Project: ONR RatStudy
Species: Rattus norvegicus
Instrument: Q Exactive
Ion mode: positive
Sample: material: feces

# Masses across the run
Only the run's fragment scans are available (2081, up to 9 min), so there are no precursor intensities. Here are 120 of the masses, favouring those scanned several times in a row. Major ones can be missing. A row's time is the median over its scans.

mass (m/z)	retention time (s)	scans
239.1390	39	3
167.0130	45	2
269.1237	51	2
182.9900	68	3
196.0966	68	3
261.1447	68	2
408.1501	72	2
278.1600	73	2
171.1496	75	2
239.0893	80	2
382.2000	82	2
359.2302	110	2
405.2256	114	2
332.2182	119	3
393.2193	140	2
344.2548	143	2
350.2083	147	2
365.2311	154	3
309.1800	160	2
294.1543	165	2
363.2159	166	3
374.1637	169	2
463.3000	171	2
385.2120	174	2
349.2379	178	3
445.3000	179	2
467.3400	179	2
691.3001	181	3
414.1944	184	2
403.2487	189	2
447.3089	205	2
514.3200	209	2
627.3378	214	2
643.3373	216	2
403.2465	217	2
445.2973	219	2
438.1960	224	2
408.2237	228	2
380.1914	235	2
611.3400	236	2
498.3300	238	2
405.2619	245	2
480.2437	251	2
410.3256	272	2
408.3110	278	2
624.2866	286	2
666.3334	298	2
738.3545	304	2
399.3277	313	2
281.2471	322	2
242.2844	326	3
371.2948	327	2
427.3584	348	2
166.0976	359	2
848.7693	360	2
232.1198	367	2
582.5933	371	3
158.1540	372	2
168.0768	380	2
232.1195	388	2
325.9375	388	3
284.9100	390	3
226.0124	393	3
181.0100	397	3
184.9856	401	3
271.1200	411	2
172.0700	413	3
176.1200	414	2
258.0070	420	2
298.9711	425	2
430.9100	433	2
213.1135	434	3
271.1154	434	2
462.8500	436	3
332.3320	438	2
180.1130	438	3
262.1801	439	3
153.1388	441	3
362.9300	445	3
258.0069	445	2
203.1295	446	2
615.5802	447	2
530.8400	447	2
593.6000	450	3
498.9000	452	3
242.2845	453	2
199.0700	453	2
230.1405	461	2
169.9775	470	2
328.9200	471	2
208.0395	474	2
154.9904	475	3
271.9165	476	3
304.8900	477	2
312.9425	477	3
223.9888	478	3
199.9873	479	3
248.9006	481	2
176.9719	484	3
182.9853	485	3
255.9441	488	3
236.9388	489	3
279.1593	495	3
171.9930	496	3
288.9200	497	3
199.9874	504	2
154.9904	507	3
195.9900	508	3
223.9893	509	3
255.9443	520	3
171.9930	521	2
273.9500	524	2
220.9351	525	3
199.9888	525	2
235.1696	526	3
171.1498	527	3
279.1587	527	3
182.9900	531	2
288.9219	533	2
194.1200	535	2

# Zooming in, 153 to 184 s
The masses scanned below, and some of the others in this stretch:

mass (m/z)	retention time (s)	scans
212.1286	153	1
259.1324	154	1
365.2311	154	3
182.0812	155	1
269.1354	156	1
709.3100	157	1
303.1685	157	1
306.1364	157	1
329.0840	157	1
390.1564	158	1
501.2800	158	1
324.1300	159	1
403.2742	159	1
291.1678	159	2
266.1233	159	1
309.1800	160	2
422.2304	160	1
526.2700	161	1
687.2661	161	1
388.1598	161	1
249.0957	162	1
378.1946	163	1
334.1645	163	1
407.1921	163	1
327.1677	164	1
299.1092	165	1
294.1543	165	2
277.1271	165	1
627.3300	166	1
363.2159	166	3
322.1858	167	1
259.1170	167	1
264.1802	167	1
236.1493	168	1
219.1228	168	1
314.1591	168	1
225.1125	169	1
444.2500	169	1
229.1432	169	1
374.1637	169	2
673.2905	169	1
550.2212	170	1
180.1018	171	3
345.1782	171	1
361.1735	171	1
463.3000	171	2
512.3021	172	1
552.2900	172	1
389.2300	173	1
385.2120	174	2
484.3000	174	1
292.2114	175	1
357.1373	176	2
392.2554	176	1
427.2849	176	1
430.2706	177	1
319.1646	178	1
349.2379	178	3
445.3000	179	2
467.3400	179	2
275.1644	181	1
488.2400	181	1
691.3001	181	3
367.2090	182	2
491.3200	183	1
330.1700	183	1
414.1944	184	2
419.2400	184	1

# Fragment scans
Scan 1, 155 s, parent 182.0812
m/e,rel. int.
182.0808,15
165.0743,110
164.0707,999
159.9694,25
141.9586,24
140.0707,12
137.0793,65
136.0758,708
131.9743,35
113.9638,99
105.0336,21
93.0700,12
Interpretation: Composition C9H12NO3+; not identified further. Estimated probability 0.99.

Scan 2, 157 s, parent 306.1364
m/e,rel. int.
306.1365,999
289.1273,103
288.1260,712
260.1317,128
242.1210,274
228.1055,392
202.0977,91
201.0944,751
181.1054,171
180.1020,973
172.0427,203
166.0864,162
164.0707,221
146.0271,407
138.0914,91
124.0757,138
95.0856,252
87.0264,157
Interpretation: Likely formula C13H23NO5S ([M+H]+, ion C13H24NO5S+). Estimated probability 0.93.

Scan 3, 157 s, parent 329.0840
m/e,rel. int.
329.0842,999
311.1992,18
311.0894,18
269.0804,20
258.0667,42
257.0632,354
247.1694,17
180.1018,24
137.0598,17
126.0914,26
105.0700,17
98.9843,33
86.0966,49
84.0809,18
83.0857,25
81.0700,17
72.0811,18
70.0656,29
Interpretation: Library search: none. No formula scored well. By mass alone: 86.0966 C5H12N+, 84.0809 C5H10N+, 83.0857 C6H11+, 70.0656 C4H8N+.

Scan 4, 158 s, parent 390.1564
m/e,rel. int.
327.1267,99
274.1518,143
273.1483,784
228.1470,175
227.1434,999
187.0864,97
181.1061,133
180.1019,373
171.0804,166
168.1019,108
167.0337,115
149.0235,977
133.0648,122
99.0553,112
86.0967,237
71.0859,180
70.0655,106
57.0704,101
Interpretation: Tentative composition C17H28NO7S+. Estimated probability 0.70.

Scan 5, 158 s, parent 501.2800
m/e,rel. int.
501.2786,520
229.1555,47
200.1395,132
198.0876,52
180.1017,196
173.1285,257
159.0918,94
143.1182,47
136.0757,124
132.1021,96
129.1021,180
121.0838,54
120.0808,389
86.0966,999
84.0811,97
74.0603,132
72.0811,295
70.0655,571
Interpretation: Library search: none. No formula scored well. By mass alone: 120.0808 C8H10N+, 86.0966 C5H12N+, 74.0603 C3H8NO+, 72.0811 C4H10N+, 70.0655 C4H8N+. Commonly read as 120.0808 (phenylalanine immonium), 86.0966 (leucine or isoleucine immonium), 70.0655 (proline immonium), though other structures fit.

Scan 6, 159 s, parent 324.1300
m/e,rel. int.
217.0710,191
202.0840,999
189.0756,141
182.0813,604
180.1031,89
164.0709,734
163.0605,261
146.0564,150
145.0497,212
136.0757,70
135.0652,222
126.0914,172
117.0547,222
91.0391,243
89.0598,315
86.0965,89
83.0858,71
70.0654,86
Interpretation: Tentative composition C13H18N5O5+. The call may need more than this one scan. Estimated probability 0.74.

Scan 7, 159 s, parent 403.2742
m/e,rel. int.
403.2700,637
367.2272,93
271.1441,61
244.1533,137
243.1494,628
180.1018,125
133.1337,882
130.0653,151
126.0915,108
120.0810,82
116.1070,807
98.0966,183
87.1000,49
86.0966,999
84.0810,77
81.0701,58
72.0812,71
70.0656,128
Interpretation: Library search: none. Tentative formulas, best first: C27H35N2O+ 0.36. By mass alone: 133.1337 C6H17N2O+, 130.0653 C9H8N+, 98.0966 C6H12N+, 86.0966 C5H12N+, 70.0656 C4H8N+. Commonly read as 130.0653 (indole methylene), 86.0966 (leucine or isoleucine immonium), though other structures fit.

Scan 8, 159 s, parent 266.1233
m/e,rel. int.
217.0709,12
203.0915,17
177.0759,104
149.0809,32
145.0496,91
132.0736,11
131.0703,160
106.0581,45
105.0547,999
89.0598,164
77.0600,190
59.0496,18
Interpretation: Likely formula C10H16O7 ([M+NH4]+, ion C10H20NO7+). Estimated probability 0.92. Class: Carboxylic acids and derivatives.

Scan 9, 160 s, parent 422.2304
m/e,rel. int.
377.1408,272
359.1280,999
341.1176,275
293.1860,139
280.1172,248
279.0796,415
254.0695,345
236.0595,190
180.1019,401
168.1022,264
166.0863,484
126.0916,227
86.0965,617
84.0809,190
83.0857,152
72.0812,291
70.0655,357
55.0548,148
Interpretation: Likely formula C21H31N3O6 ([M+H]+, ion C21H32N3O6+). This scan alone may not settle the call. Estimated probability 0.73.

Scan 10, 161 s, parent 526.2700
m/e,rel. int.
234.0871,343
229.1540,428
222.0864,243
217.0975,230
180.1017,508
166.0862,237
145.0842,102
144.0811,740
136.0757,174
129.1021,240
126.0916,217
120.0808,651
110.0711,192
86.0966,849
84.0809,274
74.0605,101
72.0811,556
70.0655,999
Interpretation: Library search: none. No formula scored well. By mass alone: 144.0811 C10H10N+, 120.0808 C8H10N+, 86.0966 C5H12N+, 72.0811 C4H10N+, 70.0655 C4H8N+. Commonly read as 120.0808 (phenylalanine immonium), 86.0966 (leucine or isoleucine immonium), 70.0655 (proline immonium), though other structures fit.

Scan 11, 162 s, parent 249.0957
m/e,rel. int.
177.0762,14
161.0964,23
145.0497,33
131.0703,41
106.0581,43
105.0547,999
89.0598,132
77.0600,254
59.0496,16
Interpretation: Elutes with scan 8, and together they fit one molecule, C10H16O7, as [M+NH4]+ there and [M+H]+ here. The ion is then C10H17O7+.

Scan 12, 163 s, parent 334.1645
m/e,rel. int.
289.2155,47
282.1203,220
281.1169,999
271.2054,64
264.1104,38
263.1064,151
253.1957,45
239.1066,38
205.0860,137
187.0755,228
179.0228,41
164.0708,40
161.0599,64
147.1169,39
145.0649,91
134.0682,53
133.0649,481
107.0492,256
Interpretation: Likely formula C18H20O5 ([M+NH4]+, ion C18H24NO5+). Estimated probability 0.97.

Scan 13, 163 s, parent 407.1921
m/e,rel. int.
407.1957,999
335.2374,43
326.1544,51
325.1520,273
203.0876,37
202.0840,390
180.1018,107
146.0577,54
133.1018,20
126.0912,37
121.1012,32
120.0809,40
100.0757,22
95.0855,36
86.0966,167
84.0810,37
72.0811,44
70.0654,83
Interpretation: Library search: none. No formula scored well. By mass alone: 120.0809 C8H10N+, 86.0966 C5H12N+, 84.0810 C5H10N+, 72.0811 C4H10N+, 70.0654 C4H8N+. Commonly read as 86.0966 (leucine or isoleucine immonium), 70.0654 (proline immonium), though other structures fit.

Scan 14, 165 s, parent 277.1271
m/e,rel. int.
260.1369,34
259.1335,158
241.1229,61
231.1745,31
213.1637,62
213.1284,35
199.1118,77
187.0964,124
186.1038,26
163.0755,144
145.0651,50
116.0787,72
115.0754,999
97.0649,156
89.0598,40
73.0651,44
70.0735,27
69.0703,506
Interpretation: Tentative composition C12H21O7+. Estimated probability 0.68.

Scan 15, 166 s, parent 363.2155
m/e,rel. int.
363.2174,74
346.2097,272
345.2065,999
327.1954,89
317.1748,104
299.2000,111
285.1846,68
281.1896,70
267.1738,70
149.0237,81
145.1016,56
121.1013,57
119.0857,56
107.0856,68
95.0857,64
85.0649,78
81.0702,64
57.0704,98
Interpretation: Likely formula C21H30O5 ([M+H]+, ion C21H31O5+). Estimated probability 0.92.
Chance of each structure for C21H30O5 [M+H]+:
0.45 Poststerone, CC(=O)C1CCC2(O)C3=CC(=O)C4CC(O)C(O)CC4(C)C3CCC12C
0.55 not listed

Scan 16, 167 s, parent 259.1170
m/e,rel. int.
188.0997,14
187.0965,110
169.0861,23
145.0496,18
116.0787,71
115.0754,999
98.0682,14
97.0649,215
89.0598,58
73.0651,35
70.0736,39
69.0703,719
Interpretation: Tentative composition C12H19O6+. Estimated probability 0.65.

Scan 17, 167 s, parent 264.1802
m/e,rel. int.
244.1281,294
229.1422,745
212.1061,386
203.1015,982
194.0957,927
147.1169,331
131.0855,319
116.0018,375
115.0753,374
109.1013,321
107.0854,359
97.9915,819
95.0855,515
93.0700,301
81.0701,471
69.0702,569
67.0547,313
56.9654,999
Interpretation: Tentative composition C12H26NO5+. Another ion of the same compound would help confirm this. Much of the strong signal is not assigned to this ion.

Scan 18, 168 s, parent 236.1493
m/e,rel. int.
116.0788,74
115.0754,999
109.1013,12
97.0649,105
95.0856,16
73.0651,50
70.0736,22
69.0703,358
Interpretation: Tentative composition C10H22NO5+. Estimated probability 0.85.

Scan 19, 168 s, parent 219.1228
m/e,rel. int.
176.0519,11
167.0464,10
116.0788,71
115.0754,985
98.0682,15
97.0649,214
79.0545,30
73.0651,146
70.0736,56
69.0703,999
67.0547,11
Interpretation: Likely formula C10H18O5 ([M+H]+, ion C10H19O5+). Estimated probability 0.94. Class: Hydroxy acids and derivatives.
Chance of each structure for C10H18O5 [M+H]+:
0.15 CC(O)CC(=O)OCCCCCC(=O)O (in silico)
0.85 not listed

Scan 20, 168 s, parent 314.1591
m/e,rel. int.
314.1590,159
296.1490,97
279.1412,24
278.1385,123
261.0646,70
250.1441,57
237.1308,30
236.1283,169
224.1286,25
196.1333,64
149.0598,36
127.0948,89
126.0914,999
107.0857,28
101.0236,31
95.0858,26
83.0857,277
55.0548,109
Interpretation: Composition C15H24NO6+; not identified further. Estimated probability 0.97. Class: Carboxylic acids and derivatives.

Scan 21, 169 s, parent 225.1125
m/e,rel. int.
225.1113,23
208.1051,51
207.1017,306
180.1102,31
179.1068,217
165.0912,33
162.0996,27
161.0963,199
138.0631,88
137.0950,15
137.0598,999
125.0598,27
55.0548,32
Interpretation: Likely formula C12H16O4 ([M+H]+, ion C12H17O4+). Estimated probability 0.98.

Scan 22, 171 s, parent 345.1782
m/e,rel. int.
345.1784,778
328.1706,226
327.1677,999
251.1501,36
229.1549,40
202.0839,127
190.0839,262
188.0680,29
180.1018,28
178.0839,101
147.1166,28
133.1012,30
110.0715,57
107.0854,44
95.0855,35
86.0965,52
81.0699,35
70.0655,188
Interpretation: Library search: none. Tentative formulas, best first: C17H26N2NaO4+ 0.13; C14H25N4O6+ 0.09. Neutral losses: H2O to 327.1677. By mass alone: 86.0965 C5H12N+, 70.0655 C4H8N+. Commonly read as 70.0655 (proline immonium), though other structures fit.

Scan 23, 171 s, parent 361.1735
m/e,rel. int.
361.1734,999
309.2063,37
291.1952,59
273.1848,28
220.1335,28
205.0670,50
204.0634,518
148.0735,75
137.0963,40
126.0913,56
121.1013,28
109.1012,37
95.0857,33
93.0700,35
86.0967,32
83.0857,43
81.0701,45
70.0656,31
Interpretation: Tentative composition C17H26N2NaO5+. Another ion of the same compound would help confirm this. Estimated probability 0.70.

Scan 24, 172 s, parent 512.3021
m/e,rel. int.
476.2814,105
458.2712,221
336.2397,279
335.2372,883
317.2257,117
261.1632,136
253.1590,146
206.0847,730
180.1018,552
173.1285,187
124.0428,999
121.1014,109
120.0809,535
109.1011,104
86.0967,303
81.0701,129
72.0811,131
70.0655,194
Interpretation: Tentative composition C27H46NO6S+. This scan alone may not settle the call. Estimated probability 0.62.
Chance of each structure for C27H45NO6S [M+H]+:
0.11 CC(CCC(=O)NCCS(C)(=O)=O)C1CCC2C3C(=O)CC4CC(O)CCC4(C)C3CC(O)C12C (in silico)
0.89 not listed

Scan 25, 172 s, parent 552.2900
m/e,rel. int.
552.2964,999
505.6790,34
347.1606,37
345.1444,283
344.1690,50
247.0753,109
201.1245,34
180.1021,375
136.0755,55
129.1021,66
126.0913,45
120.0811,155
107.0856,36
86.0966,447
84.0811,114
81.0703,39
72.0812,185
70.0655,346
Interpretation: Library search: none. No formula scored well. By mass alone: 120.0811 C8H10N+, 86.0966 C5H12N+, 84.0811 C5H10N+, 72.0812 C4H10N+, 70.0655 C4H8N+. Commonly read as 120.0811 (phenylalanine immonium), 86.0966 (leucine or isoleucine immonium), 84.0811 (lysine or pipecolate immonium), though other structures fit.

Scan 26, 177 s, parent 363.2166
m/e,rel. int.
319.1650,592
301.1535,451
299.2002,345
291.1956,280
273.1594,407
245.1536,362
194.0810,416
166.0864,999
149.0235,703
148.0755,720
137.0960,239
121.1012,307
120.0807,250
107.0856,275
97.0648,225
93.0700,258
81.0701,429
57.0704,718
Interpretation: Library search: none. No formula scored well. Neutral losses: CH2O2 + H2O to 299.2002. By mass alone: 121.1012 C9H13+, 107.0856 C8H11+, 93.0700 C7H9+, 81.0701 C6H9+, 57.0704 C4H9+.

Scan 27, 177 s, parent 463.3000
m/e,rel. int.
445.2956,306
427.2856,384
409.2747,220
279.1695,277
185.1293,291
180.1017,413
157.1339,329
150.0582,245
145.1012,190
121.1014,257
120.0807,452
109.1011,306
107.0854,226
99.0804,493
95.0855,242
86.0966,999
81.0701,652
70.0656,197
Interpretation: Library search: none. Tentative formulas, best first: C26H43N2O3S+ 0.10. By mass alone: 121.1014 C9H13+, 120.0807 C8H10N+, 109.1011 C8H13+, 86.0966 C5H12N+, 81.0701 C6H9+. Commonly read as 120.0807 (phenylalanine immonium), 86.0966 (leucine or isoleucine immonium), though other structures fit.

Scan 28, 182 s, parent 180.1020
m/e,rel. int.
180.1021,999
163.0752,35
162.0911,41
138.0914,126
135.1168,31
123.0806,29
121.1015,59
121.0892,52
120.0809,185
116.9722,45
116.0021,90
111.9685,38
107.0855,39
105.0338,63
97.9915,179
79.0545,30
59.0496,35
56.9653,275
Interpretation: Composition C10H14NO2+; not identified further. Estimated probability 0.99.

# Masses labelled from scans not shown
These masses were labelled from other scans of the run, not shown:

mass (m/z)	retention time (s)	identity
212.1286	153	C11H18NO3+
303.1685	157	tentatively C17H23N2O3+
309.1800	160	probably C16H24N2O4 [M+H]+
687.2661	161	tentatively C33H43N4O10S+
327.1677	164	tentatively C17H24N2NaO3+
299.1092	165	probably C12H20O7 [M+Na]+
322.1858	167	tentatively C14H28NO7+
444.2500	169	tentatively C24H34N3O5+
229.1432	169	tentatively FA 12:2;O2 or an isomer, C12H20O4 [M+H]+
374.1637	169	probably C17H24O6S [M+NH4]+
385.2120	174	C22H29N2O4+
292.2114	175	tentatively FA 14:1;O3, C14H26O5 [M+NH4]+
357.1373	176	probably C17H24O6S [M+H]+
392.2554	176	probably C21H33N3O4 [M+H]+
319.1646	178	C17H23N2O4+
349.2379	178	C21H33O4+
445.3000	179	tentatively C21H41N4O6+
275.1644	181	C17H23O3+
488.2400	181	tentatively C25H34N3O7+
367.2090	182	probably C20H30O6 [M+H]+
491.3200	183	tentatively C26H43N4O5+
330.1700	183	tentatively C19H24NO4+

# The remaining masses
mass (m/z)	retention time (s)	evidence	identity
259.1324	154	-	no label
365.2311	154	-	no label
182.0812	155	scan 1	C9H12NO3+
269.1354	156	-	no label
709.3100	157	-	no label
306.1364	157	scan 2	probably C13H23NO5S [M+H]+
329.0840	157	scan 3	no label
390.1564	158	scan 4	tentatively C17H28NO7S+
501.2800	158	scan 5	no label
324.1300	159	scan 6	tentatively C13H18N5O5+
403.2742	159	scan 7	no label
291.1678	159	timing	probably [M+H-H2O]+ of the molecule that gives 309.1800 (C16H24N2O4)
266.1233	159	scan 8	probably C10H16O7 [M+NH4]+
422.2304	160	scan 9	probably C21H31N3O6 [M+H]+
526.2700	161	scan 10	no label
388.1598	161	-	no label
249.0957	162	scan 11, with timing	probably [M+H]+ of the molecule that gives 266.1233 (C10H16O7)
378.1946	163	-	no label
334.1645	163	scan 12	probably C18H20O5 [M+NH4]+
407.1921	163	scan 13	no label
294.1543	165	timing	probably [M+NH4]+ of the molecule that gives 299.1092 (C12H20O7)
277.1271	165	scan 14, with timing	probably [M+H]+ of the molecule that gives 299.1092 (C12H20O7)
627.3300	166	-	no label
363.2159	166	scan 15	probably C21H30O5 [M+H]+
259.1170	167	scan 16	tentatively C12H19O6+
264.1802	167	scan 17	tentatively C12H26NO5+ (the spectrum may be mixed)
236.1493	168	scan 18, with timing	probably [M+NH4]+ of the molecule that gives 219.1228 (C10H18O5)
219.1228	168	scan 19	probably C10H18O5 [M+H]+
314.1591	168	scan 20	C15H24NO6+
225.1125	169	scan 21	probably C12H16O4 [M+H]+
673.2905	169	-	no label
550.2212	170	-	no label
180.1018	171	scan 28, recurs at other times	C10H14NO2+ (perhaps background, or a peak's tail)
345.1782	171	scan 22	no label
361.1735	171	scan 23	tentatively C17H26N2NaO5+
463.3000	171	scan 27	no label
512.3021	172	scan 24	tentatively C27H46NO6S+
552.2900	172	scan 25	no label
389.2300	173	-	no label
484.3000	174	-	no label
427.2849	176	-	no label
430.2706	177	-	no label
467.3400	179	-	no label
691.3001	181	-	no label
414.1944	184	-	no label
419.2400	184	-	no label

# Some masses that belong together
- At 159 s, 2 masses probably come from one molecule, C10H16O7: 266.1233 [M+NH4]+ and 249.0957 [M+H]+.
- At 160 s, 2 masses probably come from one molecule, C16H24N2O4: 309.1800 [M+H]+ and 291.1678 [M+H-H2O]+.
- At 165 s, 3 masses probably come from one molecule, C12H20O7: 299.1092 [M+Na]+, 277.1271 [M+H]+ and 294.1543 [M+NH4]+.
- At 168 s, 2 masses probably come from one molecule, C10H18O5: 219.1228 [M+H]+ and 236.1493 [M+NH4]+.